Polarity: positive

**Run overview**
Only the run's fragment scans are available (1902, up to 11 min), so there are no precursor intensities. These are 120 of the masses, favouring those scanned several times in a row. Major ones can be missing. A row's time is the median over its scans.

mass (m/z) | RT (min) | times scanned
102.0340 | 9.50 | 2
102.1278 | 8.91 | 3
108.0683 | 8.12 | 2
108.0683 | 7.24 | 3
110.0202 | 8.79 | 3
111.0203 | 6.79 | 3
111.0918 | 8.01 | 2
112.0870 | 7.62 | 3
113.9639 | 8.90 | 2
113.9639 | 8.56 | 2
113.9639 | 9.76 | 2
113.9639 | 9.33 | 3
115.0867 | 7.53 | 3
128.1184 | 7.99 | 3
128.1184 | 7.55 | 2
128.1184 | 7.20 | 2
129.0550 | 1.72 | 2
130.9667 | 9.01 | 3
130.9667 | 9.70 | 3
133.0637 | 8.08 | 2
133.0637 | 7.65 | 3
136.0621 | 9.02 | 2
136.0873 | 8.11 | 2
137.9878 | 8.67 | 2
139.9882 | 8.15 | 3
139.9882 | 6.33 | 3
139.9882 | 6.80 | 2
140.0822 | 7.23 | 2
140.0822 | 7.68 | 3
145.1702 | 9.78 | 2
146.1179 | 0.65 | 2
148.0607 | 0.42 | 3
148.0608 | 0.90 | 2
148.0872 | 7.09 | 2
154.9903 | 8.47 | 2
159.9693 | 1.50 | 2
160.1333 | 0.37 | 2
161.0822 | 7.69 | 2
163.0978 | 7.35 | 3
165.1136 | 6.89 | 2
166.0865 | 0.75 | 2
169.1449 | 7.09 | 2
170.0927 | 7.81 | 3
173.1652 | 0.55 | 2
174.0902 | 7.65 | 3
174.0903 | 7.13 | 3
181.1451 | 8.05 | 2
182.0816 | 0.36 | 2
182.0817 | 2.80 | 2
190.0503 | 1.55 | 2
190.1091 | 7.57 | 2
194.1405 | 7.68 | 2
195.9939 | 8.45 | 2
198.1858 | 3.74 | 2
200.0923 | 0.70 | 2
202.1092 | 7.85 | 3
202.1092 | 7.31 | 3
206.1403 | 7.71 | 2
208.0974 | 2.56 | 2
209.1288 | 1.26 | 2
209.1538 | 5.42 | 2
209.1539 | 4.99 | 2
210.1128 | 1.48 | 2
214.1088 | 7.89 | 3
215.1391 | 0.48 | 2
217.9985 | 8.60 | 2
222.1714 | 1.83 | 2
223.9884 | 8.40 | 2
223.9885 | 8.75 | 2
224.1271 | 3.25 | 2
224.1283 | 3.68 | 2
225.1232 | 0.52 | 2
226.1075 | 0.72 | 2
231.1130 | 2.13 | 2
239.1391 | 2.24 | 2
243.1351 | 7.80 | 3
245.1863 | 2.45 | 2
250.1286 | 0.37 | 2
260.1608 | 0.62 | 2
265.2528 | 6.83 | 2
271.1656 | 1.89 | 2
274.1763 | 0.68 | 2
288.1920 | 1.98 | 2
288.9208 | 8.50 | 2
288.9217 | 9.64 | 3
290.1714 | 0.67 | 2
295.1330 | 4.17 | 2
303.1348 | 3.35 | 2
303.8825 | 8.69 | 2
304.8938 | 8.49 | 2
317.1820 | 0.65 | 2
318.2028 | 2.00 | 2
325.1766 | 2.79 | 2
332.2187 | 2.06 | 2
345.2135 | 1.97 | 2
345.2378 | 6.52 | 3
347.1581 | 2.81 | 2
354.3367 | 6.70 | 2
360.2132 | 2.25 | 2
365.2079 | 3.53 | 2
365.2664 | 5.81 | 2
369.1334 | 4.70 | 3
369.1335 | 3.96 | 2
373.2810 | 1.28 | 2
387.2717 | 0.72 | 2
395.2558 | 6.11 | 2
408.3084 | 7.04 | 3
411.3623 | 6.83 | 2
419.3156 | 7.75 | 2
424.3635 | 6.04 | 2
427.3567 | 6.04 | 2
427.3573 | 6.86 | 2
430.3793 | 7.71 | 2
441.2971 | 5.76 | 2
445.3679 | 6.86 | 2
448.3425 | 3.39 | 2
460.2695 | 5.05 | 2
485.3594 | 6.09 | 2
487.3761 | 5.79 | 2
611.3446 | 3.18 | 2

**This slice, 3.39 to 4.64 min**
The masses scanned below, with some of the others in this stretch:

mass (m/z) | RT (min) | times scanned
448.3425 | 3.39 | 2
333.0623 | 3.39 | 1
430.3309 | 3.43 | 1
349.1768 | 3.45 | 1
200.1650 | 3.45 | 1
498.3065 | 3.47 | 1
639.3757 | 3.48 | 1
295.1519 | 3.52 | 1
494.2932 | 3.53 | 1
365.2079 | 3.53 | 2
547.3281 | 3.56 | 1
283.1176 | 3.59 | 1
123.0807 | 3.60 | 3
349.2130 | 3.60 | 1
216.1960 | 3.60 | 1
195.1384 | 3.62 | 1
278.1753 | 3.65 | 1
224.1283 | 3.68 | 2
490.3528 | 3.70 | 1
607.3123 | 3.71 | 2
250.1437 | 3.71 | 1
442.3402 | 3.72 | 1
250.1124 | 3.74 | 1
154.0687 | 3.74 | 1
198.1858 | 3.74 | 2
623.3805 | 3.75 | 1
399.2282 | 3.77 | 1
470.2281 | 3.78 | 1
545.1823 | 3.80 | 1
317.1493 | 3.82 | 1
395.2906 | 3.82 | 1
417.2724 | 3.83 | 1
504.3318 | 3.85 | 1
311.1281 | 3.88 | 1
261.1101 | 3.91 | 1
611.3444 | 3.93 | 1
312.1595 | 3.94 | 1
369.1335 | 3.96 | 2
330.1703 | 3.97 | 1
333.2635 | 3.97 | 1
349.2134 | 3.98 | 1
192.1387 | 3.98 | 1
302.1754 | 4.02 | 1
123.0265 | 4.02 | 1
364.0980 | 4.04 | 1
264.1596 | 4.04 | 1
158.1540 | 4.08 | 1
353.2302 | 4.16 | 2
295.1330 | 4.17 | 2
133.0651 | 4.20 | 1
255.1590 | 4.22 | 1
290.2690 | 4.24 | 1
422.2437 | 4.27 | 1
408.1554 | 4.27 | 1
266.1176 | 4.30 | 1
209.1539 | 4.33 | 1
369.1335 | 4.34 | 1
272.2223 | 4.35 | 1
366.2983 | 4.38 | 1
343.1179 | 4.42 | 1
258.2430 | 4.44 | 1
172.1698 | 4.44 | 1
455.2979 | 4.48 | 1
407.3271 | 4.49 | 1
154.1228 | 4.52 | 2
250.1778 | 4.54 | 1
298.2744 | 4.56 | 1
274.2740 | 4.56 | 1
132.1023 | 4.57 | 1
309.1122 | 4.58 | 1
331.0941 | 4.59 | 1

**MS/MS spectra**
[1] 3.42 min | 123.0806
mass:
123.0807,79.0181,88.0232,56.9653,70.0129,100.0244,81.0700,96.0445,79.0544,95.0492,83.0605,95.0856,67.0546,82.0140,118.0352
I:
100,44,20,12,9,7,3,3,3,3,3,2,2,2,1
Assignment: C8H11O+; most likely C8H10O as [M+H]+. No structure assigned.

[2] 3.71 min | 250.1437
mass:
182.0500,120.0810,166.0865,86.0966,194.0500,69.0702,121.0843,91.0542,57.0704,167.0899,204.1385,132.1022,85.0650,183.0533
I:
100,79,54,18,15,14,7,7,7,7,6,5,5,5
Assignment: Ion formula C14H20NO3+; adduct and structure open.
Fragment ions: 57.0704 C4H9+; 69.0702 C5H9+; 85.0650 C5H9O+; 86.0966 C5H12N+; 91.0542 C7H7+; 120.0810 C8H10N+; 132.1022 C6H14NO2+; 166.0865 C9H12NO2+ (loss of C5H8O); 204.1385 C13H18NO+ (loss of CH2O2)

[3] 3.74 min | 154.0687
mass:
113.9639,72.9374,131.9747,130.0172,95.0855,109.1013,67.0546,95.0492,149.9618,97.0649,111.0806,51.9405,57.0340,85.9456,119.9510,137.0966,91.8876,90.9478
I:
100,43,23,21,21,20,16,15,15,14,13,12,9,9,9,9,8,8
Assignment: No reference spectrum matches. No confident formula. By mass alone: 95.0855 C7H11+, 67.0546 C5H7+.

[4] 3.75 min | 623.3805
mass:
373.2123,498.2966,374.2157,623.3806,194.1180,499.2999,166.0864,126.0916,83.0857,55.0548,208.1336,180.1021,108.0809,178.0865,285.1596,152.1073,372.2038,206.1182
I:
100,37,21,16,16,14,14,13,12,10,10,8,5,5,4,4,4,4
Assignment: Best ion formula, uncertain: C35H51N4O6+.
Fragment ions: 55.0548 C4H7+; 83.0857 C6H11+; 108.0809 C7H10N+; 126.0916 C7H12NO+; 166.0864 C9H12NO2+; 178.0865 C10H12NO2+; 180.1021 C10H14NO2+; 194.1180 C11H16NO2+; 208.1336 C12H18NO2+; 285.1596 C17H21N2O2+; 373.2123 C21H29N2O4+; 498.2966 C28H40N3O5+; 623.3806 C35H51N4O6+ precursor

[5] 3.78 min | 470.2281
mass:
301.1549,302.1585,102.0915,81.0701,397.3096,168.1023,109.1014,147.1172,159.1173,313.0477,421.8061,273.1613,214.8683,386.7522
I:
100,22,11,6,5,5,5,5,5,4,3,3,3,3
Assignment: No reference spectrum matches. No confident formula. By mass alone: 168.1023 C9H14NO2+, 109.1014 C8H13+, 102.0915 C5H12NO+, 81.0701 C6H9+.

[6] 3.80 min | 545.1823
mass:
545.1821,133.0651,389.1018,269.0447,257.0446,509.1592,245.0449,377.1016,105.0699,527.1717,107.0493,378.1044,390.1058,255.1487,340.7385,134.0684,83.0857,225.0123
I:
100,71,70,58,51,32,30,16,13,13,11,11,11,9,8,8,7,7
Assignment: Best formula C24H26ClFN8O4 as [M+H]+; not identified further.
Fragment ions: 83.0857 C6H11+; 105.0699 C8H9+; 107.0493 C7H7O+; 133.0651 C9H9O+; 389.1018 C18H18ClN4O4+; 509.1592 C24H24ClN7O4+•; 527.1717 C24H25ClFN8O3+ (loss of H2O); 545.1821 C24H27ClFN8O4+ precursor

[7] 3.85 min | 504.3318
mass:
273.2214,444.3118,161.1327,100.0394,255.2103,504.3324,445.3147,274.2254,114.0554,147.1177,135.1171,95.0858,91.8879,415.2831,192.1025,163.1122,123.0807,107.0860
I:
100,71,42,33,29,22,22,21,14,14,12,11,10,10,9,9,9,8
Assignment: C29H46NO6+; most likely C29H45NO6 as [M+H]+. No structure assigned. Class: Steroids and steroid derivatives.
Fragment ions: 95.0858 C7H11+; 100.0394 C4H6NO2+; 107.0860 C8H11+; 114.0554 C5H8NO2+; 123.0807 C8H11O+; 135.1171 C10H15+; 147.1177 C11H15+; 161.1327 C12H17+; 163.1122 C11H15O+; 192.1025 C11H14NO2+; 255.2103 C19H27+; 273.2214 C19H29O+; 444.3118 C27H42NO4+ (loss of C2H4O2); 504.3324 C29H46NO6+ precursor

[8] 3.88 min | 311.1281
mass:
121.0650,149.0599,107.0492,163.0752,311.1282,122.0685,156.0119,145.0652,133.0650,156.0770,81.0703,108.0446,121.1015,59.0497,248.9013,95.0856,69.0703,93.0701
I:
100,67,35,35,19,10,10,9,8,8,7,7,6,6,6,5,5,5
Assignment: Ion formula C19H19O4+; adduct and structure open. Class: Diarylheptanoids.
Fragment ions: 59.0497 C3H7O+; 69.0703 C5H9+; 81.0703 C6H9+; 93.0701 C7H9+; 95.0856 C7H11+; 107.0492 C7H7O+; 121.0650 C8H9O+; 121.1015 C9H13+; 133.0650 C9H9O+; 145.0652 C10H9O+; 149.0599 C9H9O2+; 163.0752 C10H11O2+; 311.1282 C19H19O4+ precursor

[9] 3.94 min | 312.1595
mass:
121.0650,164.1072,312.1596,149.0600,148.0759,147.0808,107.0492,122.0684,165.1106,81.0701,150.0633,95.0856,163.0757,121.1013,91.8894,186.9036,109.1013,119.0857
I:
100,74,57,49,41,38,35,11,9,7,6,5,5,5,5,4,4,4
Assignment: Ion formula C19H22NO3+; adduct and structure open.
Fragment ions: 81.0701 C6H9+; 95.0856 C7H11+; 107.0492 C7H7O+; 121.0650 C8H9O+; 121.1013 C9H13+; 147.0808 C10H11O+; 148.0759 C9H10NO+; 149.0600 C9H9O2+; 163.0757 C10H11O2+; 164.1072 C10H14NO+; 312.1596 C19H22NO3+ precursor

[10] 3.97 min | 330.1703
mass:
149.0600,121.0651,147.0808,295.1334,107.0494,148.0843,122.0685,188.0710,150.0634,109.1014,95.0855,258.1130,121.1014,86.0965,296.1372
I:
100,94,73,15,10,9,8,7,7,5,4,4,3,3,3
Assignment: C19H24NO4+; most likely C19H20O4 as [M+NH4]+. No structure assigned.
Structure candidates for C19H20O4 [M+NH4]+, most likely first: O=C(CCc1cccc(O)c1)CC(=O)CCc1cccc(O)c1 (in silico), p=0.21; something else, p=0.79
Fragment ions: 107.0494 C7H7O+; 109.1014 C8H13+; 121.0651 C8H9O+; 147.0808 C10H11O+; 149.0600 C9H9O2+; 188.0710 C11H10NO2+; 295.1334 C19H19O3+ (loss of H2O + NH3)

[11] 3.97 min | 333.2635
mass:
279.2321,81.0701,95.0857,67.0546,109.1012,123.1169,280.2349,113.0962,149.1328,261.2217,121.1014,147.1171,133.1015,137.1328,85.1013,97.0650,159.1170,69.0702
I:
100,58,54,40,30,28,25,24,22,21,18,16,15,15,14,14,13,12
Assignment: C18H37O5+; most likely C18H36O5 as [M+H]+. No structure assigned.
Structure candidates for C18H36O5 [M+H]+, most likely first: CCCCCC(O)C(O)CC(O)CCCCCCCCC(=O)O (in silico), p=0.05; 9,10,13-trihydroxystearic acid, CCCCCC(O)CCC(O)C(O)CCCCCCCC(=O)O, p=0.04; 9,12,13-trihydroxyoctadecanoic acid, CCCCCC(O)C(O)CCC(O)CCCCCCCC(=O)O (in silico), p=0.03; something else, p=0.88
Fragment ions: 67.0546 C5H7+; 69.0702 C5H9+; 81.0701 C6H9+; 85.1013 C6H13+; 95.0857 C7H11+; 97.0650 C6H9O+; 109.1012 C8H13+; 113.0962 C7H13O+; 121.1014 C9H13+; 123.1169 C9H15+; 133.1015 C10H13+; 137.1328 C10H17+; 147.1171 C11H15+; 149.1328 C11H17+; 159.1170 C12H15+; 261.2217 C18H29O+; 279.2321 C18H31O2+ (loss of 3 H2O)

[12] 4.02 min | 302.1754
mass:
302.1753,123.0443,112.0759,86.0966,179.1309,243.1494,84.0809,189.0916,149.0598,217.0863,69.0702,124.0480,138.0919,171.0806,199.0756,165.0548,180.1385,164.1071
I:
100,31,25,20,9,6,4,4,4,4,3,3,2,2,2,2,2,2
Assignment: C18H24NO3+; most likely C18H23NO3 as [M+H]+. No structure assigned.
Structure candidates for C18H23NO3 [M+H]+, most likely first: O=C(C=CC=CCCc1ccc(O)c(O)c1)N1CCCCC1 (in silico), p=0.19; something else, p=0.81
Fragment ions: 69.0702 C5H9+; 84.0809 C5H10N+; 86.0966 C5H12N+; 112.0759 C6H10NO+; 123.0443 C7H7O2+; 138.0919 C8H12NO+; 149.0598 C9H9O2+; 164.1071 C10H14NO+; 165.0548 C9H9O3+; 171.0806 C12H11O+; 179.1309 C11H17NO+•; 180.1385 C11H18NO+; 189.0916 C12H13O2+; 199.0756 C13H11O2+; 217.0863 C13H13O3+ (loss of C5H11N); 302.1753 C18H24NO3+ precursor

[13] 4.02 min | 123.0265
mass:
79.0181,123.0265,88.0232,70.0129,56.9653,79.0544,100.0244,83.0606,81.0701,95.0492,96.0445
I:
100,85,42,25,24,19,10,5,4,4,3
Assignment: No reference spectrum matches. No confident formula.

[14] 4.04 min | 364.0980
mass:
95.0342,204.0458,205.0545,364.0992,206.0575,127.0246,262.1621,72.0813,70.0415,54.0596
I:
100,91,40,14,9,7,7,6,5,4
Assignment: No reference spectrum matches. Ranked ion formulas (unconfirmed): C21H15FNO4+ 0.41. By mass alone: 72.0813 C4H10N+.

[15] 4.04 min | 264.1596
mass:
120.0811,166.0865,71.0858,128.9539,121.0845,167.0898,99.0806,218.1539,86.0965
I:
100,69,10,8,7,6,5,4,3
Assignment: Neutral formula C15H21NO3 ([M+H]+); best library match Phe-C6:0, SMILES CCCCCC(=O)NC(Cc1ccccc1)C(=O)O.
Fragment ions: 71.0858 C5H11+ (*CCCCC); 99.0806 C6H11O+ (*C(=O)CCCCC); 120.0811 C8H10N+ phenylalanine immonium; 166.0865 C9H12NO2+ (*NC(Cc1ccccc1)C(=O)O); 218.1539 C14H20NO+ (loss of CH2O2)

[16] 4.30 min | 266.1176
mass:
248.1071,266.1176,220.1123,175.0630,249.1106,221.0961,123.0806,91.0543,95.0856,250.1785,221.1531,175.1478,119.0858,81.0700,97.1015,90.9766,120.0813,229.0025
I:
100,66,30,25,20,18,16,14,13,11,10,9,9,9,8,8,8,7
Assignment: Ion formula C17H16NO2+; adduct and structure open.
Fragment ions: 81.0700 C6H9+; 91.0543 C7H7+; 95.0856 C7H11+; 119.0858 C9H11+; 120.0813 C8H10N+; 123.0806 C8H11O+; 175.0630 C10H9NO2+•; 220.1123 C16H14N+ (loss of CH2O2); 221.0961 C16H13O+ (loss of CH3NO); 248.1071 C17H14NO+ (loss of H2O); 266.1176 C17H16NO2+ precursor

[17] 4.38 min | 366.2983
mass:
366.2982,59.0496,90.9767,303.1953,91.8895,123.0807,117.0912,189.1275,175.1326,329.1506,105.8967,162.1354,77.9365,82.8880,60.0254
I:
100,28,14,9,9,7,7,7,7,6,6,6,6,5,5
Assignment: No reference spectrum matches. No confident formula. By mass alone: 123.0807 C8H11O+, 117.0912 C6H13O2+, 59.0496 C3H7O+.

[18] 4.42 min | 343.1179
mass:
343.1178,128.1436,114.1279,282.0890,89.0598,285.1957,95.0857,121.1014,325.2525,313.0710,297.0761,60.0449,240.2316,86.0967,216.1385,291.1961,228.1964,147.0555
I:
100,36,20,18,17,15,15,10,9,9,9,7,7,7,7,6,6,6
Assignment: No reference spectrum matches. No confident formula. Neutral losses: C2H6O to 297.0761. By mass alone: 128.1436 C8H18N+, 121.1014 C9H13+, 114.1279 C7H16N+, 95.0857 C7H11+, 89.0598 C4H9O2+, 86.0967 C5H12N+, 60.0449 C2H6NO+.

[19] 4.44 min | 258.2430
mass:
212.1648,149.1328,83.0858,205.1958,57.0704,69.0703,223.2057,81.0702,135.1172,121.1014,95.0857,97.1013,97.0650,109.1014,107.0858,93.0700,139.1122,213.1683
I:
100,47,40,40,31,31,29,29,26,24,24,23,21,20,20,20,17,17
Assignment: Ion formula C15H32NO2+; adduct and structure open.
Fragment ions: 57.0704 C4H9+; 69.0703 C5H9+; 81.0702 C6H9+; 83.0858 C6H11+; 93.0700 C7H9+; 95.0857 C7H11+; 97.0650 C6H9O+; 97.1013 C7H13+; 107.0858 C8H11+; 109.1014 C8H13+; 121.1014 C9H13+; 135.1172 C10H15+; 139.1122 C9H15O+; 205.1958 C15H25+ (loss of 2 H2O + NH3); 223.2057 C15H27O+ (loss of H2O + NH3)

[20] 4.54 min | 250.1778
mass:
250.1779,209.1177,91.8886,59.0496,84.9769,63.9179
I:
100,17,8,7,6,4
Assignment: Ion formula C13H25NNaO2+; adduct and structure open. This ion alone may not settle the call.

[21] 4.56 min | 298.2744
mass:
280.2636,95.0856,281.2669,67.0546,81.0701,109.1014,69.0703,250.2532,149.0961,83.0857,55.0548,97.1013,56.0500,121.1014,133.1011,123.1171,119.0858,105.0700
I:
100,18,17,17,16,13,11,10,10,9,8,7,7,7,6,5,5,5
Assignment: C18H36NO2+; most likely C18H35NO2 as [M+H]+. No structure assigned.
Fragment ions: 55.0548 C4H7+; 56.0500 C3H6N+; 67.0546 C5H7+; 69.0703 C5H9+; 81.0701 C6H9+; 83.0857 C6H11+; 95.0856 C7H11+; 97.1013 C7H13+; 105.0700 C8H9+; 109.1014 C8H13+; 119.0858 C9H11+; 121.1014 C9H13+; 123.1171 C9H15+; 133.1011 C10H13+; 149.0961 C10H13O+; 250.2532 C17H32N+ (loss of CH4O2); 280.2636 C18H34NO+ (loss of H2O)

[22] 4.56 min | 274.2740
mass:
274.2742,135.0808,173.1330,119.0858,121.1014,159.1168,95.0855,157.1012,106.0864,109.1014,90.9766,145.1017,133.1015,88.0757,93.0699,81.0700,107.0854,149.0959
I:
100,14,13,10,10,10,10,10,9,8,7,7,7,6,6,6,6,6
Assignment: Best ion formula, uncertain: C16H36NO2+.

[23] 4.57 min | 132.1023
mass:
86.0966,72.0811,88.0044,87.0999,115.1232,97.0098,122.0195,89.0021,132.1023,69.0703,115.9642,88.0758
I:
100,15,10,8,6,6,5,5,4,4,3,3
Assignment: Tentatively Leucine, CC(C)CC(N)C(=O)O or a related isomer (C6H13NO2, [M+H]+).
Fragment ions: 72.0811 C4H10N+ (loss of C2H4O2); 86.0966 C5H12N+ (loss of CH2O2); 132.1023 C6H14NO2+ precursor

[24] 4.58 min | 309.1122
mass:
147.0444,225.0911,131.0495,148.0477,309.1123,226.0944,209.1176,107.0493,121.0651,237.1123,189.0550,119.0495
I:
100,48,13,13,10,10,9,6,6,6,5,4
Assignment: Putatively Bisdemethoxycurcumin (C19H16O4, [M+H]+): O=C(C=Cc1ccc(O)cc1)CC(=O)C=Cc1ccc(O)cc1 Could also be 5-hydroxy-1,7-bis(4-hydroxyphenyl)hepta-1,4,6-trien-3-one (O=C(C=Cc1ccc(O)cc1)C=C(O)C=Cc1ccc(O)cc1).
Fragment ions: 107.0493 C7H7O+; 119.0495 C8H7O+; 121.0651 C8H9O+; 131.0495 C9H7O+; 147.0444 C9H7O2+; 189.0550 C11H9O3+; 225.0911 C15H13O2+ (loss of C4H4O2); 309.1123 C19H17O4+ precursor

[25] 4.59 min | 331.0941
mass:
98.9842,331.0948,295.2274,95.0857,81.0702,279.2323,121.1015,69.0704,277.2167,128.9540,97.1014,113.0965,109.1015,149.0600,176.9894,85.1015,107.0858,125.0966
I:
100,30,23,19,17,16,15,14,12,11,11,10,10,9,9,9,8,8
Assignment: Elutes with scan 24, and the two masses fit one molecule, C19H16O4, as [M+H]+ there and [M+Na]+ here. [M+Na]+ of C19H16O4, probably Bisdemethoxycurcumin, O=C(C=Cc1ccc(O)cc1)CC(=O)C=Cc1ccc(O)cc1. Class: Diarylheptanoids. This ion alone may not settle the call.
Fragment ions: 69.0704 C5H9+; 81.0702 C6H9+; 95.0857 C7H11+; 107.0858 C8H11+; 149.0600 C9H9O2+ (*C(=O)C=Cc1ccc(O)cc1); 331.0948 C19H16NaO4+ precursor

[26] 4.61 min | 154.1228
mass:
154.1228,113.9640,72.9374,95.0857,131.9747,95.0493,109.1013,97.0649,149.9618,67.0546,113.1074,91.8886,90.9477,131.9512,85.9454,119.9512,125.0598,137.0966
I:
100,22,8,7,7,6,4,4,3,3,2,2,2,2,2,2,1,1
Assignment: Reads as inorganic or metal-containing ion.

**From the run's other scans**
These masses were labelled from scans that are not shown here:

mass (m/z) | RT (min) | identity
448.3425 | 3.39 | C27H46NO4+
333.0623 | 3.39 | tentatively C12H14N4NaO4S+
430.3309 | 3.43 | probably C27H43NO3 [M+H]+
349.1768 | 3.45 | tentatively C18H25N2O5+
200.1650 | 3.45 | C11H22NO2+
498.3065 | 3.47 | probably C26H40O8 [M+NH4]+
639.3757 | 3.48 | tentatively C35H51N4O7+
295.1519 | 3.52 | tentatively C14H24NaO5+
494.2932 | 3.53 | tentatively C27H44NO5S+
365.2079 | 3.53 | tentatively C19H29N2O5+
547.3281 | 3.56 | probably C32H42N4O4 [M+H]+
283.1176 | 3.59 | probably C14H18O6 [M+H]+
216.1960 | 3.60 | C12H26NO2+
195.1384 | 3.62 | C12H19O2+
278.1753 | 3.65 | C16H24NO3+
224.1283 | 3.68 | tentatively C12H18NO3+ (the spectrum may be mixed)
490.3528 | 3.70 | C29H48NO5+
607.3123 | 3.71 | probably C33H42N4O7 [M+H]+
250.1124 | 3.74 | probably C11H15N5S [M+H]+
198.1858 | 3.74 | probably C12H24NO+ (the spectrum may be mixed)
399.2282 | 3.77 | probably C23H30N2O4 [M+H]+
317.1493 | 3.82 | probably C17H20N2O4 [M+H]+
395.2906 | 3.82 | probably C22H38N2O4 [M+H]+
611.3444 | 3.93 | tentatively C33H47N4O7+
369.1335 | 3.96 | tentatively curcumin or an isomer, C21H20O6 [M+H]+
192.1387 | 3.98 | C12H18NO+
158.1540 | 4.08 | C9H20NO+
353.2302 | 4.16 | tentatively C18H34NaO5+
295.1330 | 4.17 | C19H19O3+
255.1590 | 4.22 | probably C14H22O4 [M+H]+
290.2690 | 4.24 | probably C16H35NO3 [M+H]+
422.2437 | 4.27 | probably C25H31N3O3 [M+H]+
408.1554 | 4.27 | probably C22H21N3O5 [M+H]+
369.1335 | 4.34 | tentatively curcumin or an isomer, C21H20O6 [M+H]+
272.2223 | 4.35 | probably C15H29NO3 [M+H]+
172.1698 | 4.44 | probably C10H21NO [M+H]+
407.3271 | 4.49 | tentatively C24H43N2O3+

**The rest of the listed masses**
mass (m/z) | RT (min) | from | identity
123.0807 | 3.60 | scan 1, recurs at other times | probably C8H10O [M+H]+ (perhaps background, or a peak's tail)
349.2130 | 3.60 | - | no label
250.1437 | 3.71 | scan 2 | C14H20NO3+
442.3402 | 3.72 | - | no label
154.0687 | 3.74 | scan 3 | no label
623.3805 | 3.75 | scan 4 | tentatively C35H51N4O6+
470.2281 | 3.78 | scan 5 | no label
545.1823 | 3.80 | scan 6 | probably C24H26ClFN8O4 [M+H]+
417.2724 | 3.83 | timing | probably [M+Na]+ of the molecule that gives 395.2906 (C22H38N2O4)
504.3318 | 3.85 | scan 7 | probably C29H45NO6 [M+H]+
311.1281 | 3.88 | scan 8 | C19H19O4+
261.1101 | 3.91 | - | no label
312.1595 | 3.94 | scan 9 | C19H22NO3+
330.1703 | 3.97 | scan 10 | probably C19H20O4 [M+NH4]+
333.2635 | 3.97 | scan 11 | probably C18H36O5 [M+H]+
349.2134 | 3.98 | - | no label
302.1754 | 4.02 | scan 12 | probably C18H23NO3 [M+H]+
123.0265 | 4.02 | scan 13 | no label
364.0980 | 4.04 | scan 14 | no label
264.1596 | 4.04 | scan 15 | putatively Phe-C6:0, C15H21NO3 [M+H]+
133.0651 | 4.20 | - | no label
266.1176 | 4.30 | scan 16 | C17H16NO2+
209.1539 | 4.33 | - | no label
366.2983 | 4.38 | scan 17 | no label
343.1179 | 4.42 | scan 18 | no label
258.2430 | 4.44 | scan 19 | C15H32NO2+
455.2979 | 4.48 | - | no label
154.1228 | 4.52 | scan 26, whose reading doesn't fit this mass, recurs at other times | no label (perhaps background, or a peak's tail)
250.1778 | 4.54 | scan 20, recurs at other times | probably C13H25NNaO2+ (perhaps background, or a peak's tail)
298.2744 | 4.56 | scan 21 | probably C18H35NO2 [M+H]+
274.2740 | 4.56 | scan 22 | tentatively C16H36NO2+
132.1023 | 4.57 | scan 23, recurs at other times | tentatively Leucine or an isomer, C6H13NO2 [M+H]+ (perhaps background, or a peak's tail)
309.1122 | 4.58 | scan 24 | putatively Bisdemethoxycurcumin or an isomer, C19H16O4 [M+H]+
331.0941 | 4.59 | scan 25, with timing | probably [M+Na]+ of the molecule that gives 309.1122 (putatively Bisdemethoxycurcumin or an isomer)

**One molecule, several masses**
- At 3.82 min, 2 masses probably come from one molecule, C22H38N2O4: 395.2906 [M+H]+ and 417.2724 [M+Na]+.
- At 4.58 min, 2 masses probably come from one molecule, putatively Bisdemethoxycurcumin or an isomer (C19H16O4): 309.1122 [M+H]+ and 331.0941 [M+Na]+.